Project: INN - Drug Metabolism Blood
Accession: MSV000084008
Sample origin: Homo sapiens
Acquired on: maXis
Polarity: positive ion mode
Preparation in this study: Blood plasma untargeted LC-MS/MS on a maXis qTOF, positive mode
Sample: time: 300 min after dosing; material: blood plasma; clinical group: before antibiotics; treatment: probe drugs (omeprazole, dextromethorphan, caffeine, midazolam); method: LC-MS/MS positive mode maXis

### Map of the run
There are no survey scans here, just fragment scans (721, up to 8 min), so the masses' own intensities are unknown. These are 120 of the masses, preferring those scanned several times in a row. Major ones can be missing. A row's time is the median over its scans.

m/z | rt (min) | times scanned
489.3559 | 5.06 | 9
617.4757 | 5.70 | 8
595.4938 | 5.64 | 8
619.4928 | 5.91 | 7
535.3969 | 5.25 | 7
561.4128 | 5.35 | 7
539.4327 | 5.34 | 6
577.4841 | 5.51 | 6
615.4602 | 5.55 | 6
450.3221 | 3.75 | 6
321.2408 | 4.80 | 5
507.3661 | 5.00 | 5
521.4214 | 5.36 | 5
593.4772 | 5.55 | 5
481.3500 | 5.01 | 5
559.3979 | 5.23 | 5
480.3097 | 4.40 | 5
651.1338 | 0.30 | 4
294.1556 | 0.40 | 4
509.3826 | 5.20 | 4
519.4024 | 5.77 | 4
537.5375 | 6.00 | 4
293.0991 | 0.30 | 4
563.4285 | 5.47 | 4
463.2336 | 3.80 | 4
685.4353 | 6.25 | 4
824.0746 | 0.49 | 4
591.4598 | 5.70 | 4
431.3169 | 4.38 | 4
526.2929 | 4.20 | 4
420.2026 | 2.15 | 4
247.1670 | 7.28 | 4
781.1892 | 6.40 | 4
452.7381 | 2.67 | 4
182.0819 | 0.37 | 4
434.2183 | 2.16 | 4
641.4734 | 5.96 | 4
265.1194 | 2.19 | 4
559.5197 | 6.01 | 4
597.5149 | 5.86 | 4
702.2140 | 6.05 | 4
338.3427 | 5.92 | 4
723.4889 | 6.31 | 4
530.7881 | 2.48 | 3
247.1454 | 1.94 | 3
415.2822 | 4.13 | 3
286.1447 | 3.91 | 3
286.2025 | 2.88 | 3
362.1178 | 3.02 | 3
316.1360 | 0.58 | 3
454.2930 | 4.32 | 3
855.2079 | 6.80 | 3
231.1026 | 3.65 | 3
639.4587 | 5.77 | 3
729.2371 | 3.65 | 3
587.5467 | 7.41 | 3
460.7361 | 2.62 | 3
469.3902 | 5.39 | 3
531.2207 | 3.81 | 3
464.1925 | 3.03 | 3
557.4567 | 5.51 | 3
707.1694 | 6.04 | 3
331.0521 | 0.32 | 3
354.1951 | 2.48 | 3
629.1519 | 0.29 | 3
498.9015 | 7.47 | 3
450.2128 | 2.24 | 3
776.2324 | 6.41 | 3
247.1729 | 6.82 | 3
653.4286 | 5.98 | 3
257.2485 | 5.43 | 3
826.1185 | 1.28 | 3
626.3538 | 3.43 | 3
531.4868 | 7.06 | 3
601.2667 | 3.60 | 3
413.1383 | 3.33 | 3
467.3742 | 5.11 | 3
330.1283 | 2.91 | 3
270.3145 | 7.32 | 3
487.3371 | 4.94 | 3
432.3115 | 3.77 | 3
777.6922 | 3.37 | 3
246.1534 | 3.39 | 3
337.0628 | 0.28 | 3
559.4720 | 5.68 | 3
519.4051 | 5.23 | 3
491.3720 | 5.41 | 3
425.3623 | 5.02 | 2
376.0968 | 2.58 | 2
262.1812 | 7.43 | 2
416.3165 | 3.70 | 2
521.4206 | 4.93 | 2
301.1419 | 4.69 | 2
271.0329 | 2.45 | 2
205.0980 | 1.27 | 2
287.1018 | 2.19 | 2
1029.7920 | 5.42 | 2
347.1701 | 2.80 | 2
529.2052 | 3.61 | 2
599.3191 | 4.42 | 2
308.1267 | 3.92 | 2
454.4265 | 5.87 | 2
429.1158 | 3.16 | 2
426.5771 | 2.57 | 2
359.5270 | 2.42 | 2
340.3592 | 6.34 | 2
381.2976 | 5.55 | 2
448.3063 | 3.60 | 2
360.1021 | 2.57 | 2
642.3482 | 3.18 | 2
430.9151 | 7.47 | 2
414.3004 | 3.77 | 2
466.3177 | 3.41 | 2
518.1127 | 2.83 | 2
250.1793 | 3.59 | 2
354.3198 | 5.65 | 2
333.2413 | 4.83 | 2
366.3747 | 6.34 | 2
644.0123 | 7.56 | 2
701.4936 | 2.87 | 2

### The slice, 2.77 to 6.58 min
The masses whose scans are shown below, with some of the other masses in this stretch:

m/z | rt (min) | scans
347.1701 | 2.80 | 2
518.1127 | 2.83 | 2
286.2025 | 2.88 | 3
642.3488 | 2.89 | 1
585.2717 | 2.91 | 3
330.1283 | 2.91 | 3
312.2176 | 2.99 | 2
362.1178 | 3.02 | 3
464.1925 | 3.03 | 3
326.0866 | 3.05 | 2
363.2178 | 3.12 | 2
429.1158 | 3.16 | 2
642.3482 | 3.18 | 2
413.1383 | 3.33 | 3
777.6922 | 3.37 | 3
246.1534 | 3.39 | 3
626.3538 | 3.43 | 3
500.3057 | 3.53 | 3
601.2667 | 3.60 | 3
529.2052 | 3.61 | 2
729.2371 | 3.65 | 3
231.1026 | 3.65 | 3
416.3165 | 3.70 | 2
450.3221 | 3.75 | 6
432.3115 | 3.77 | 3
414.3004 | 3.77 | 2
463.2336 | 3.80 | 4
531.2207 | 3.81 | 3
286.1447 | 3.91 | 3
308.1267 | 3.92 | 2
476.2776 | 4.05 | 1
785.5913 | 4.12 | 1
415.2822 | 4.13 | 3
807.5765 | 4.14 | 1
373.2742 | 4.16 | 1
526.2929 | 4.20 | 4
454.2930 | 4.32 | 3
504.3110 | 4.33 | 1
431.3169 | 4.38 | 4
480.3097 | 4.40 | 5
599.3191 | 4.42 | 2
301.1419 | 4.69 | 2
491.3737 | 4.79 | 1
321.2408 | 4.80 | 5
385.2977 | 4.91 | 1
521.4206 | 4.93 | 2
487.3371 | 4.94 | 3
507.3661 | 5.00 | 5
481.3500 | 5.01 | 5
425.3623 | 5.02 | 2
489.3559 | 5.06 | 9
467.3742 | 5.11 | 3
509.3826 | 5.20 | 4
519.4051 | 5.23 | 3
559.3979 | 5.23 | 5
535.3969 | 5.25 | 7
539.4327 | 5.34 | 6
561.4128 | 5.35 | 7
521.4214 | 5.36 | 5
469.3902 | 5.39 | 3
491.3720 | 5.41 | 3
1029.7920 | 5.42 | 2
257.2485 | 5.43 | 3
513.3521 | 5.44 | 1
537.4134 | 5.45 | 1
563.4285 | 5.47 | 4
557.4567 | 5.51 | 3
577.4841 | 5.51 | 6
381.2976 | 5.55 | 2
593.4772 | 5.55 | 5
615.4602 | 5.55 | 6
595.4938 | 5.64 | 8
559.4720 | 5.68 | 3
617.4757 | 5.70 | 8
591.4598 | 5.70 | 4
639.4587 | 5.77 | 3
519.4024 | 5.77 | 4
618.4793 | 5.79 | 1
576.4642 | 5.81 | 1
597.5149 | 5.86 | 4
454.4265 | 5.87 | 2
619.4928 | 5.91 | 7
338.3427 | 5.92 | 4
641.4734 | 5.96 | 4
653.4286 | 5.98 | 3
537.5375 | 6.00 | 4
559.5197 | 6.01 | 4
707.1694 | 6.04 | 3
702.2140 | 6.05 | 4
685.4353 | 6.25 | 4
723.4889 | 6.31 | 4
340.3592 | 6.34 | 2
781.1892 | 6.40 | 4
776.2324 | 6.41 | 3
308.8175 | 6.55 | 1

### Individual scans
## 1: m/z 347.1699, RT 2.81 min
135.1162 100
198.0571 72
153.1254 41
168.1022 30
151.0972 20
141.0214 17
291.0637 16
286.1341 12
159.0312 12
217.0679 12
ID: Ion formula C16H27O8+; adduct and structure open. A better scan would help confirm this. Some main peaks are unassigned, so the spectrum may be mixed.

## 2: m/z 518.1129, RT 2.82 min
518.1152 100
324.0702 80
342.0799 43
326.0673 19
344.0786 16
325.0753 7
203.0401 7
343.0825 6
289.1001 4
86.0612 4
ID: Ion C24H22ClFN3O7+, likely [M+H]+ of C24H21ClFN3O7; structure open. Class: Benzodiazepines.
Peaks: m/z 518.1152 C24H22ClFN3O7+ (precursor); m/z 342.0799 C18H14ClFN3O+; m/z 324.0702 C18H12ClFN3+
Possible structures for C24H21ClFN3O7 [M+H]+ (probability): 1-hydroxymidazolam beta-glucuronide, O=C(O)C1OC(OCc2ncc3n2-c2ccc(Cl)cc2C(c2ccccc2F)=NC3)C(O)C(O)C1O 0.42; O=C(O)C1OC(OCc2cnc3n2-c2ccc(Cl)cc2C(c2ccccc2F)=NC3)C(O)C(O)C1O 0.08; 4-hydroxymidazolam beta-glucuronide, Cc1ncc2n1-c1ccc(Cl)cc1C(c1ccccc1F)=NC2OC1OC(C(=O)O)C(O)C(O)C1O 0.06; O=C([O-])C1OC([n+]2cc3n(c2CO)-c2ccc(Cl)cc2C(c2ccccc2F)=NC3)C(O)C(O)C1O (in silico) 0.05; other 0.39

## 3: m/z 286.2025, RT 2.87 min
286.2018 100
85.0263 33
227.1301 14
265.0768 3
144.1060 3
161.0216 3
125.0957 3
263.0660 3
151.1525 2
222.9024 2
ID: Ion formula C15H28NO4+; adduct and structure open. A better scan would help confirm this.

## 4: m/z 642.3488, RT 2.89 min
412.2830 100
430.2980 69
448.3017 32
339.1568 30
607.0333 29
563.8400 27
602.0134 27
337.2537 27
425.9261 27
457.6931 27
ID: Tentative composition C32H52NO12+.

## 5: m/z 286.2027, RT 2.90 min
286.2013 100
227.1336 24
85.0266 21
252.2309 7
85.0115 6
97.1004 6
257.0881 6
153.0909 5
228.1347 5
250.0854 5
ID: Tentative composition C15H28NO4+.

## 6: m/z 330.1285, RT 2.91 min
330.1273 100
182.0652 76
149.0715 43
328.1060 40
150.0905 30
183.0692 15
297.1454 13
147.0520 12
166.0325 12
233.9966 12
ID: Tentative composition C17H20N3O2S+. A better scan would help confirm this.

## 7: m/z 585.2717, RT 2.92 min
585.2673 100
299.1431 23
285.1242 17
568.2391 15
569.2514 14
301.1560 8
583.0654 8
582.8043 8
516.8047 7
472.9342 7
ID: Tentative composition C33H37N4O6+. Class: Tetrapyrroles and derivatives.
Peaks: m/z 585.2673 C33H37N4O6+ (precursor); m/z 569.2514 C33H35N3O6+•; m/z 301.1560 C17H21N2O3+; m/z 299.1431 C22H19O+; m/z 285.1242 C16H17N2O3+
Possible structures for C33H36N4O6 [M+H]+ (probability): C=CC1=C(C)C(=O)NC1=Cc1[nH]c(Cc2[nH]c(C=C3NC(=O)C(C)=C3C=C)c(C)c2CCC(=O)O)c(CCC(=O)O)c1C 0.10; C=Cc1c(Cc2[nH]c(C=c3[nH]c(O)c(CCC(=O)O)c3=C)c(C)c2C=C)[nH]c(C=c2[nH]c(O)c(CCC(=O)O)c2=C)c1C 0.04; C=Cc1c(O)[nH]c(=Cc2[nH]c(Cc3[nH]c(C=c4[nH]c(O)c(C=C)c4=C)c(C)c3CCC(=O)O)c(CCC(=O)O)c2C)c1=C 0.04; other 0.82

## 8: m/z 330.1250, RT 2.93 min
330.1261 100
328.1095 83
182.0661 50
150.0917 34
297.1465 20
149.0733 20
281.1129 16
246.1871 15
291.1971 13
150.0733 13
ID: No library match. No formula scored well. By mass alone: 150.0917 C9H12NO+.

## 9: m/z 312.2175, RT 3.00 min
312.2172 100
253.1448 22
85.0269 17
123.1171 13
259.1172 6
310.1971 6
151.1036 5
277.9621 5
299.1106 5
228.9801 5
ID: Tentative composition C17H30NO4+.

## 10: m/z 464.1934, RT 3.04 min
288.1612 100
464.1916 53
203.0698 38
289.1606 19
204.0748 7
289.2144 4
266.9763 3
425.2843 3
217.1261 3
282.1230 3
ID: Ion formula C23H30NO9+; adduct and structure open. A better scan would help confirm this.

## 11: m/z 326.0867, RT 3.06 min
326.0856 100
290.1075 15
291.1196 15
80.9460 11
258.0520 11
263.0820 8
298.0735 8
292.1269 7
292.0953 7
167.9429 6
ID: [M+H]+ of C18H13ClFN3: Midazolam, Cc1ncc2n1-c1ccc(Cl)cc1C(c1ccccc1F)=NC2, or an isomer much like it.

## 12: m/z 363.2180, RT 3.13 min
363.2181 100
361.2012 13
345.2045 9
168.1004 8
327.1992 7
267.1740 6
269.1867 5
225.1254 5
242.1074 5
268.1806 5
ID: Ion formula C21H31O5+; adduct and structure open.

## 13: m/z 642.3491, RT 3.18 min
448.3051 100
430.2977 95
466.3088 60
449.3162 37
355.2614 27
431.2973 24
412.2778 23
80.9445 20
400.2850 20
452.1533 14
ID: Tentative composition C32H52NO12+.
Peaks: m/z 466.3088 C30H42O4+•; m/z 448.3051 C26H42NO5+; m/z 431.2973 C23H43O7+; m/z 412.2778 C30H36O+•; m/z 400.2850 C25H38NO3+; m/z 355.2614 C24H35O2+
Possible structures for C32H51NO12 [M+H]+ (probability): CC(CCC(=O)NCC(=O)O)C1CCC2C3C(O)CC4CC(OC5OC(C(=O)O)C(O)C(O)C5O)CCC4(C)C3CC(O)C12C 0.32; other 0.68

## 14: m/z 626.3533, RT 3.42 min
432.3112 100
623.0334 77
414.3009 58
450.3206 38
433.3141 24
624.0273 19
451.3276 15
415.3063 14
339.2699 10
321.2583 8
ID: Ion C32H52NO11+, likely [M+H]+ of C32H51NO11; structure open. Class: Steroids and steroid derivatives.
Peaks: m/z 451.3276 C23H47O8+; m/z 450.3206 C26H44NO5+; m/z 432.3112 C26H42NO4+; m/z 414.3009 C26H40NO3+; m/z 339.2699 C24H35O+; m/z 321.2583 C24H33+
Possible structures for C32H51NO11 [M+H]+ (probability): Glycochenodeoxycholic acid 3-glucuronide, CC(CCC(=O)NCC(=O)O)C1CCC2C3C(O)CC4CC(OC5OC(C(=O)O)C(O)C(O)C5O)CCC4(C)C3CCC12C 0.23; CC(CCC(=O)NCC(=O)O)C1CCC2C3CCC4CC(OC5OC(C(=O)O)C(O)C(O)C5O)CCC4(C)C3CC(O)C12C (in silico) 0.08; other 0.69

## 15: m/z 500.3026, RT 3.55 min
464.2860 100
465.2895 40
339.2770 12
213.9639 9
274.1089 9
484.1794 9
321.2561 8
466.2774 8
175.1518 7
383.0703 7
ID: Tentative composition C29H42NO6+.

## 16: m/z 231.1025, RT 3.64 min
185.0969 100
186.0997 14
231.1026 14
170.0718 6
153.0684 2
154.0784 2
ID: Ion C14H15O3+, likely [M+H]+ of C14H14O3; structure open. Class: Naphthalenes.
Peaks: m/z 231.1026 C14H15O3+ (precursor); m/z 185.0969 C13H13O+

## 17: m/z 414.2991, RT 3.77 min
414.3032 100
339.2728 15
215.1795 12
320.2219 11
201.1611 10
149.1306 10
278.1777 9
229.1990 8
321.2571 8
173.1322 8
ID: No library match. No formula scored well. By mass alone: 173.1322 C13H17+.

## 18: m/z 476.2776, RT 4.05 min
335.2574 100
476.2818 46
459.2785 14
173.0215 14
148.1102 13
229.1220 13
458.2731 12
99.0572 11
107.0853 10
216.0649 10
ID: [M+H]+ of LPE 18:3, C23H42NO7P (rule-based lipid annotation). The chain is known only by its carbons and double bonds.
Peaks: m/z 476.2818 C23H43NO7P+ (precursor); m/z 335.2574 C21H35O3+; m/z 229.1220 C15H17O2+; m/z 216.0649 C12H10NO3+; m/z 173.0215 C3H10O6P+; m/z 107.0853 C8H11+

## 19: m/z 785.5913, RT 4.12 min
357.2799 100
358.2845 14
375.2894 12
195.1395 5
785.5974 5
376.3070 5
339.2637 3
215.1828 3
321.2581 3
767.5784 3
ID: Ion formula C48H81O8+; adduct and structure open. Class: Steroids and steroid derivatives.
Peaks: m/z 785.5974 C48H81O8+ (precursor); m/z 375.2894 C24H39O3+; m/z 357.2799 C24H37O2+

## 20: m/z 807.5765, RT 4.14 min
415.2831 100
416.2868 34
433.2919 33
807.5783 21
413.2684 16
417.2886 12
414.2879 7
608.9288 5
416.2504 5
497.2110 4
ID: Ion formula C48H80NaO8+; adduct and structure open.
Peaks: m/z 807.5783 C48H80NaO8+ (precursor); m/z 497.2110 C26H34NaO8+

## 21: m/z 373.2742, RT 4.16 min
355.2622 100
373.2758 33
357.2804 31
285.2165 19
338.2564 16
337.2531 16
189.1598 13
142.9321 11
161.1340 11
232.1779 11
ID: Ion formula C24H37O3+; adduct and structure open.

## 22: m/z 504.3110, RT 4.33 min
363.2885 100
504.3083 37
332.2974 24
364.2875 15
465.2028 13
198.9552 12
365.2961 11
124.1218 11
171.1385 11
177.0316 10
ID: Fragments are those of a lysophosphatidylethanolamine. Mass fits LPE 20:3, C25H46NO7P, as [M+H]+.
Peaks: m/z 363.2885 C23H39O3+; m/z 177.0316 C6H10O4P+; m/z 171.1385 C10H19O2+

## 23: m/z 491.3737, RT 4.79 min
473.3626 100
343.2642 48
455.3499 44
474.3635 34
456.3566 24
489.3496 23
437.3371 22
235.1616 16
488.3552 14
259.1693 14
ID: Ion formula C30H51O5+; adduct and structure open.
Peaks: m/z 473.3626 C30H49O4+; m/z 456.3566 C30H48O3+•; m/z 455.3499 C30H47O3+; m/z 343.2642 C23H35O2+; m/z 259.1693 C17H23O2+

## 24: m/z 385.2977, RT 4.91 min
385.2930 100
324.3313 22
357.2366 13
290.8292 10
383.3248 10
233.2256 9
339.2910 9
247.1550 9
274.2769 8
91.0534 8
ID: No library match. No formula scored well. Neutral losses: CH2O2 to 339.2910. By mass alone: 91.0534 C7H7+. Commonly read as 91.0534 (benzyl or tropylium), though other structures fit.

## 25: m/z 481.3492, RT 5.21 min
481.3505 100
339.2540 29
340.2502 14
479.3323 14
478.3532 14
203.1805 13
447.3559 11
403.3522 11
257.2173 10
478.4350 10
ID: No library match. No formula scored well.

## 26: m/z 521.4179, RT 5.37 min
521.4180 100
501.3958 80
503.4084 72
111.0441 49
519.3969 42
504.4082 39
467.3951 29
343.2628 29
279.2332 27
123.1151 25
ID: Tentative composition C32H57O5+. A better scan would help confirm this.

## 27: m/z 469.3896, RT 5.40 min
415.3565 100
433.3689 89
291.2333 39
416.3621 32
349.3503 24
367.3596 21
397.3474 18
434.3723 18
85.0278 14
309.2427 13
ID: Tentative composition C28H53O5+.
Peaks: m/z 433.3689 C28H49O3+; m/z 415.3565 C28H47O2+; m/z 397.3474 C28H45O+; m/z 309.2427 C19H33O3+; m/z 85.0278 C4H5O2+

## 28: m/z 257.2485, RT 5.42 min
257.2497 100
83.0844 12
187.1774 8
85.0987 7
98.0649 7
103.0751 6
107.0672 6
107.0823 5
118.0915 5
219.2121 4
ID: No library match. No formula scored well.

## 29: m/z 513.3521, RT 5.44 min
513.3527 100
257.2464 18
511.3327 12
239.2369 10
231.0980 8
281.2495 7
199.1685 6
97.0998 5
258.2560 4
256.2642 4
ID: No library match. No formula scored well.

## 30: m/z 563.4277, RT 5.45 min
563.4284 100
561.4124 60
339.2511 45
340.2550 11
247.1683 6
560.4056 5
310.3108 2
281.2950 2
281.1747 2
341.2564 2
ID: Ion C32H60NaO6+, likely [M+Na]+ of C32H60O6; structure open.

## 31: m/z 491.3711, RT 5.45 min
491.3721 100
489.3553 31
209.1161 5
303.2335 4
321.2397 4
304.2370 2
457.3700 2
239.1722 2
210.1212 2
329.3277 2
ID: Tentative composition C30H51O5+. A better scan would help confirm this.

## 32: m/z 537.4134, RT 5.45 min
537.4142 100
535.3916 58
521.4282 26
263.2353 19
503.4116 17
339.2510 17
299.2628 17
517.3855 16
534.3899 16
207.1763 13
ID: Ion formula C30H58NaO6+; adduct and structure open. Another ion of the same compound would help confirm this.

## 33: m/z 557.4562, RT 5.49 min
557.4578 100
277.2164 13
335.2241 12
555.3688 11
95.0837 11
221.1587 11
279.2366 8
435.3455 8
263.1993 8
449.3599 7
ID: Tentative composition C36H61O4+. A better scan would help confirm this.

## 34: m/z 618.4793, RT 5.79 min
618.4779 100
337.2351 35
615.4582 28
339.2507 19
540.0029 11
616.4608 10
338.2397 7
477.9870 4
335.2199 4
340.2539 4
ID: Tentative composition C36H66NaO6+. The selected precursor is its M+1 isotope peak.

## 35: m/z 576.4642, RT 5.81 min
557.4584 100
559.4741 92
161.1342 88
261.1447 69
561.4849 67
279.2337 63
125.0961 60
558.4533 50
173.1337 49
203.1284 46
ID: Tentative composition C35H62NO5+.

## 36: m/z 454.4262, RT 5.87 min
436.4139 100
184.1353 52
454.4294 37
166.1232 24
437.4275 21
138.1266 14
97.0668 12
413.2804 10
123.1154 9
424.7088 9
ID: Ion formula C28H56NO3+; adduct and structure open.
Peaks: m/z 454.4294 C28H56NO3+ (precursor); m/z 436.4139 C28H54NO2+; m/z 166.1232 C10H16NO+; m/z 138.1266 C9H16N+

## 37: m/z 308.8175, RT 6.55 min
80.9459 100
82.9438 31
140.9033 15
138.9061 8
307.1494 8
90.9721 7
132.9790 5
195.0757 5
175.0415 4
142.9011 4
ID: Likely inorganic or metal-containing ion.

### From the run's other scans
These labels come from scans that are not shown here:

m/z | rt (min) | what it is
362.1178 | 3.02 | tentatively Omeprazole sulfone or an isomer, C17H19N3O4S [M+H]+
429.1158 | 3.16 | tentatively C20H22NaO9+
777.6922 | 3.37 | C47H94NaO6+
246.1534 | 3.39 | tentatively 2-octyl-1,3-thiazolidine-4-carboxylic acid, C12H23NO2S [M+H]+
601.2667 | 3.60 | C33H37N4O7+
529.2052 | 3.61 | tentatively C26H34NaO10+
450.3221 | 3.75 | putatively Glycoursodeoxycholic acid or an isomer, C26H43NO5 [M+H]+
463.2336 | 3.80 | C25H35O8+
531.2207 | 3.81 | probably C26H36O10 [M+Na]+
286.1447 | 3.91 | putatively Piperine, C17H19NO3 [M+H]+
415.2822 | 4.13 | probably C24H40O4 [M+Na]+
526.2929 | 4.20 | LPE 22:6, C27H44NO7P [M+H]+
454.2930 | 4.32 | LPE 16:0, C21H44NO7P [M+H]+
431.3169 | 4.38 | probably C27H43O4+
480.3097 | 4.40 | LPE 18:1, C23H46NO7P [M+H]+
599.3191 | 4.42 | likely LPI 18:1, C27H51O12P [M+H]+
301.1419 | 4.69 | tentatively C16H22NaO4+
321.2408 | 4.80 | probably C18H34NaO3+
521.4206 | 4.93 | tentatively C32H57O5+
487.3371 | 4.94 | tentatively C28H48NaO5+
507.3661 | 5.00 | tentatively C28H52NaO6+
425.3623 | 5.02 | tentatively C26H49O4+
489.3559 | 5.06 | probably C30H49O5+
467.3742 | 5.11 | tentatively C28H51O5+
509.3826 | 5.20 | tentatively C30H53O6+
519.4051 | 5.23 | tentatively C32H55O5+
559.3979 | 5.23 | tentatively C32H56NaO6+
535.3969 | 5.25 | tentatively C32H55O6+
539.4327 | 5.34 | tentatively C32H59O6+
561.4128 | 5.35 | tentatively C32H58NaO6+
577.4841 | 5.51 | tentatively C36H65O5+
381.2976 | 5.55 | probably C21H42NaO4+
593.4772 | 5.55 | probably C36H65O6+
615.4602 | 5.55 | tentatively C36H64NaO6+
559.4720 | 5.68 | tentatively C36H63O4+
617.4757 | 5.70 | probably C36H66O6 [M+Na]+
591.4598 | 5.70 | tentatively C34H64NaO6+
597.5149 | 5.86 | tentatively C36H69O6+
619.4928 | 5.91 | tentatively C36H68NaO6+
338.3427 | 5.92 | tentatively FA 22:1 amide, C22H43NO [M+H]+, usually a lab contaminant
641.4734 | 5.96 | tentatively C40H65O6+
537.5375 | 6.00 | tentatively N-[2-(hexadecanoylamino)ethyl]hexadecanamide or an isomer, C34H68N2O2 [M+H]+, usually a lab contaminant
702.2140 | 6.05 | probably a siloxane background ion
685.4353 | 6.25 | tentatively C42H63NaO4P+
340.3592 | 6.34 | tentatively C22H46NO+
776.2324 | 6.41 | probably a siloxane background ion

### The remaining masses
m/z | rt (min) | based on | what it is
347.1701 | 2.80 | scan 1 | probably C16H27O8+ (the spectrum may be mixed)
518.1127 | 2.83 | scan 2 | probably C24H21ClFN3O7 [M+H]+
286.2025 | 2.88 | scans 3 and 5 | probably C15H28NO4+
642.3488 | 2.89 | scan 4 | tentatively C32H52NO12+
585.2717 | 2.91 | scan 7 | tentatively C33H37N4O6+
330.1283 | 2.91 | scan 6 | tentatively C17H20N3O2S+
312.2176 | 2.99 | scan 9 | tentatively C17H30NO4+
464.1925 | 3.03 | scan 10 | probably C23H30NO9+
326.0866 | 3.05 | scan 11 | likely Midazolam or an isomer, C18H13ClFN3 [M+H]+
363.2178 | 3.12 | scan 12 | probably C21H31O5+
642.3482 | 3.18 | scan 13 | tentatively C32H52NO12+
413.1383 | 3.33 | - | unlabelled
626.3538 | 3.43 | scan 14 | probably C32H51NO11 [M+H]+
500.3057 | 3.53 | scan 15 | tentatively C29H42NO6+
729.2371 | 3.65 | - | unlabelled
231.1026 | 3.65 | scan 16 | probably C14H14O3 [M+H]+
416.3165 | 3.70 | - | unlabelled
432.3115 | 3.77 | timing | probably [M+H-H2O]+ of the molecule that gives 450.3221 (putatively Glycoursodeoxycholic acid or an isomer)
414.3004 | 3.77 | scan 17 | unlabelled
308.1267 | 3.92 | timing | probably [M+Na]+ of the molecule that gives 286.1447 (putatively Piperine)
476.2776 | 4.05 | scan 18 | LPE 18:3, C23H42NO7P [M+H]+
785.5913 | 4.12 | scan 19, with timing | probably [2M+H]+ of the molecule that gives 415.2822 (C24H40O4)
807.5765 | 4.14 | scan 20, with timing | probably [2M+Na]+ of the molecule that gives 415.2822 (C24H40O4)
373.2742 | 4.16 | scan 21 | probably C24H37O3+
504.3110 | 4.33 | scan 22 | LPE 20:3, C25H46NO7P [M+H]+
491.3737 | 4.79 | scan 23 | C30H51O5+
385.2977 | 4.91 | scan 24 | unlabelled
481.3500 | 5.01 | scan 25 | unlabelled
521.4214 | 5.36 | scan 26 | tentatively C32H57O5+
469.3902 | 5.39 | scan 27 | tentatively C28H53O5+
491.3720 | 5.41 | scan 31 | tentatively C30H51O5+
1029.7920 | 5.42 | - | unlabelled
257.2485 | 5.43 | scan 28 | unlabelled
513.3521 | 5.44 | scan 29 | unlabelled
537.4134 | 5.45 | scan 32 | probably C30H58NaO6+
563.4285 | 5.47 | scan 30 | probably C32H60O6 [M+Na]+
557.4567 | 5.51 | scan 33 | tentatively C36H61O4+
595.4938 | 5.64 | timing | probably [M+H]+ of the molecule that gives 617.4757 (C36H66O6)
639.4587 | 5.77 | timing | probably [M+2Na-H]+ of the molecule that gives 617.4757 (C36H66O6)
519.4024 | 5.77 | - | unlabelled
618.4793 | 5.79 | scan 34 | perhaps an isotope peak of C36H66NaO6+
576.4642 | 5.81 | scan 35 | tentatively C35H62NO5+
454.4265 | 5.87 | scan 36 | C28H56NO3+
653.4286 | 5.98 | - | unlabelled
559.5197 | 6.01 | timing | probably [M+Na]+ of the molecule that gives 537.5375 (tentatively N-[2-(hexadecanoylamino)ethyl]hexadecanamide or an isomer), usually a lab contaminant
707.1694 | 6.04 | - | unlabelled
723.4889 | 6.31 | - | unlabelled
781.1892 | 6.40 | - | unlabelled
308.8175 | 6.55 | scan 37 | probably an inorganic or metal-containing ion

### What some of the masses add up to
- At 3.75 min, 2 masses probably come from one molecule, putatively Glycoursodeoxycholic acid or an isomer (C26H43NO5): 450.3221 [M+H]+ and 432.3115 [M+H-H2O]+.
- At 3.91 min, 2 masses probably come from one molecule, putatively Piperine (C17H19NO3): 286.1447 [M+H]+ and 308.1267 [M+Na]+.
- At 4.13 min, 3 masses probably come from one molecule, C24H40O4: 415.2822 [M+Na]+, 785.5913 [2M+H]+ and 807.5765 [2M+Na]+.
- At 5.70 min, 3 masses probably come from one molecule, C36H66O6: 617.4757 [M+Na]+, 595.4938 [M+H]+ and 639.4587 [M+2Na-H]+.
- At 6.00 min, 2 masses probably come from one molecule, tentatively N-[2-(hexadecanoylamino)ethyl]hexadecanamide or an isomer (C34H68N2O2), usually a lab contaminant: 537.5375 [M+H]+ and 559.5197 [M+Na]+.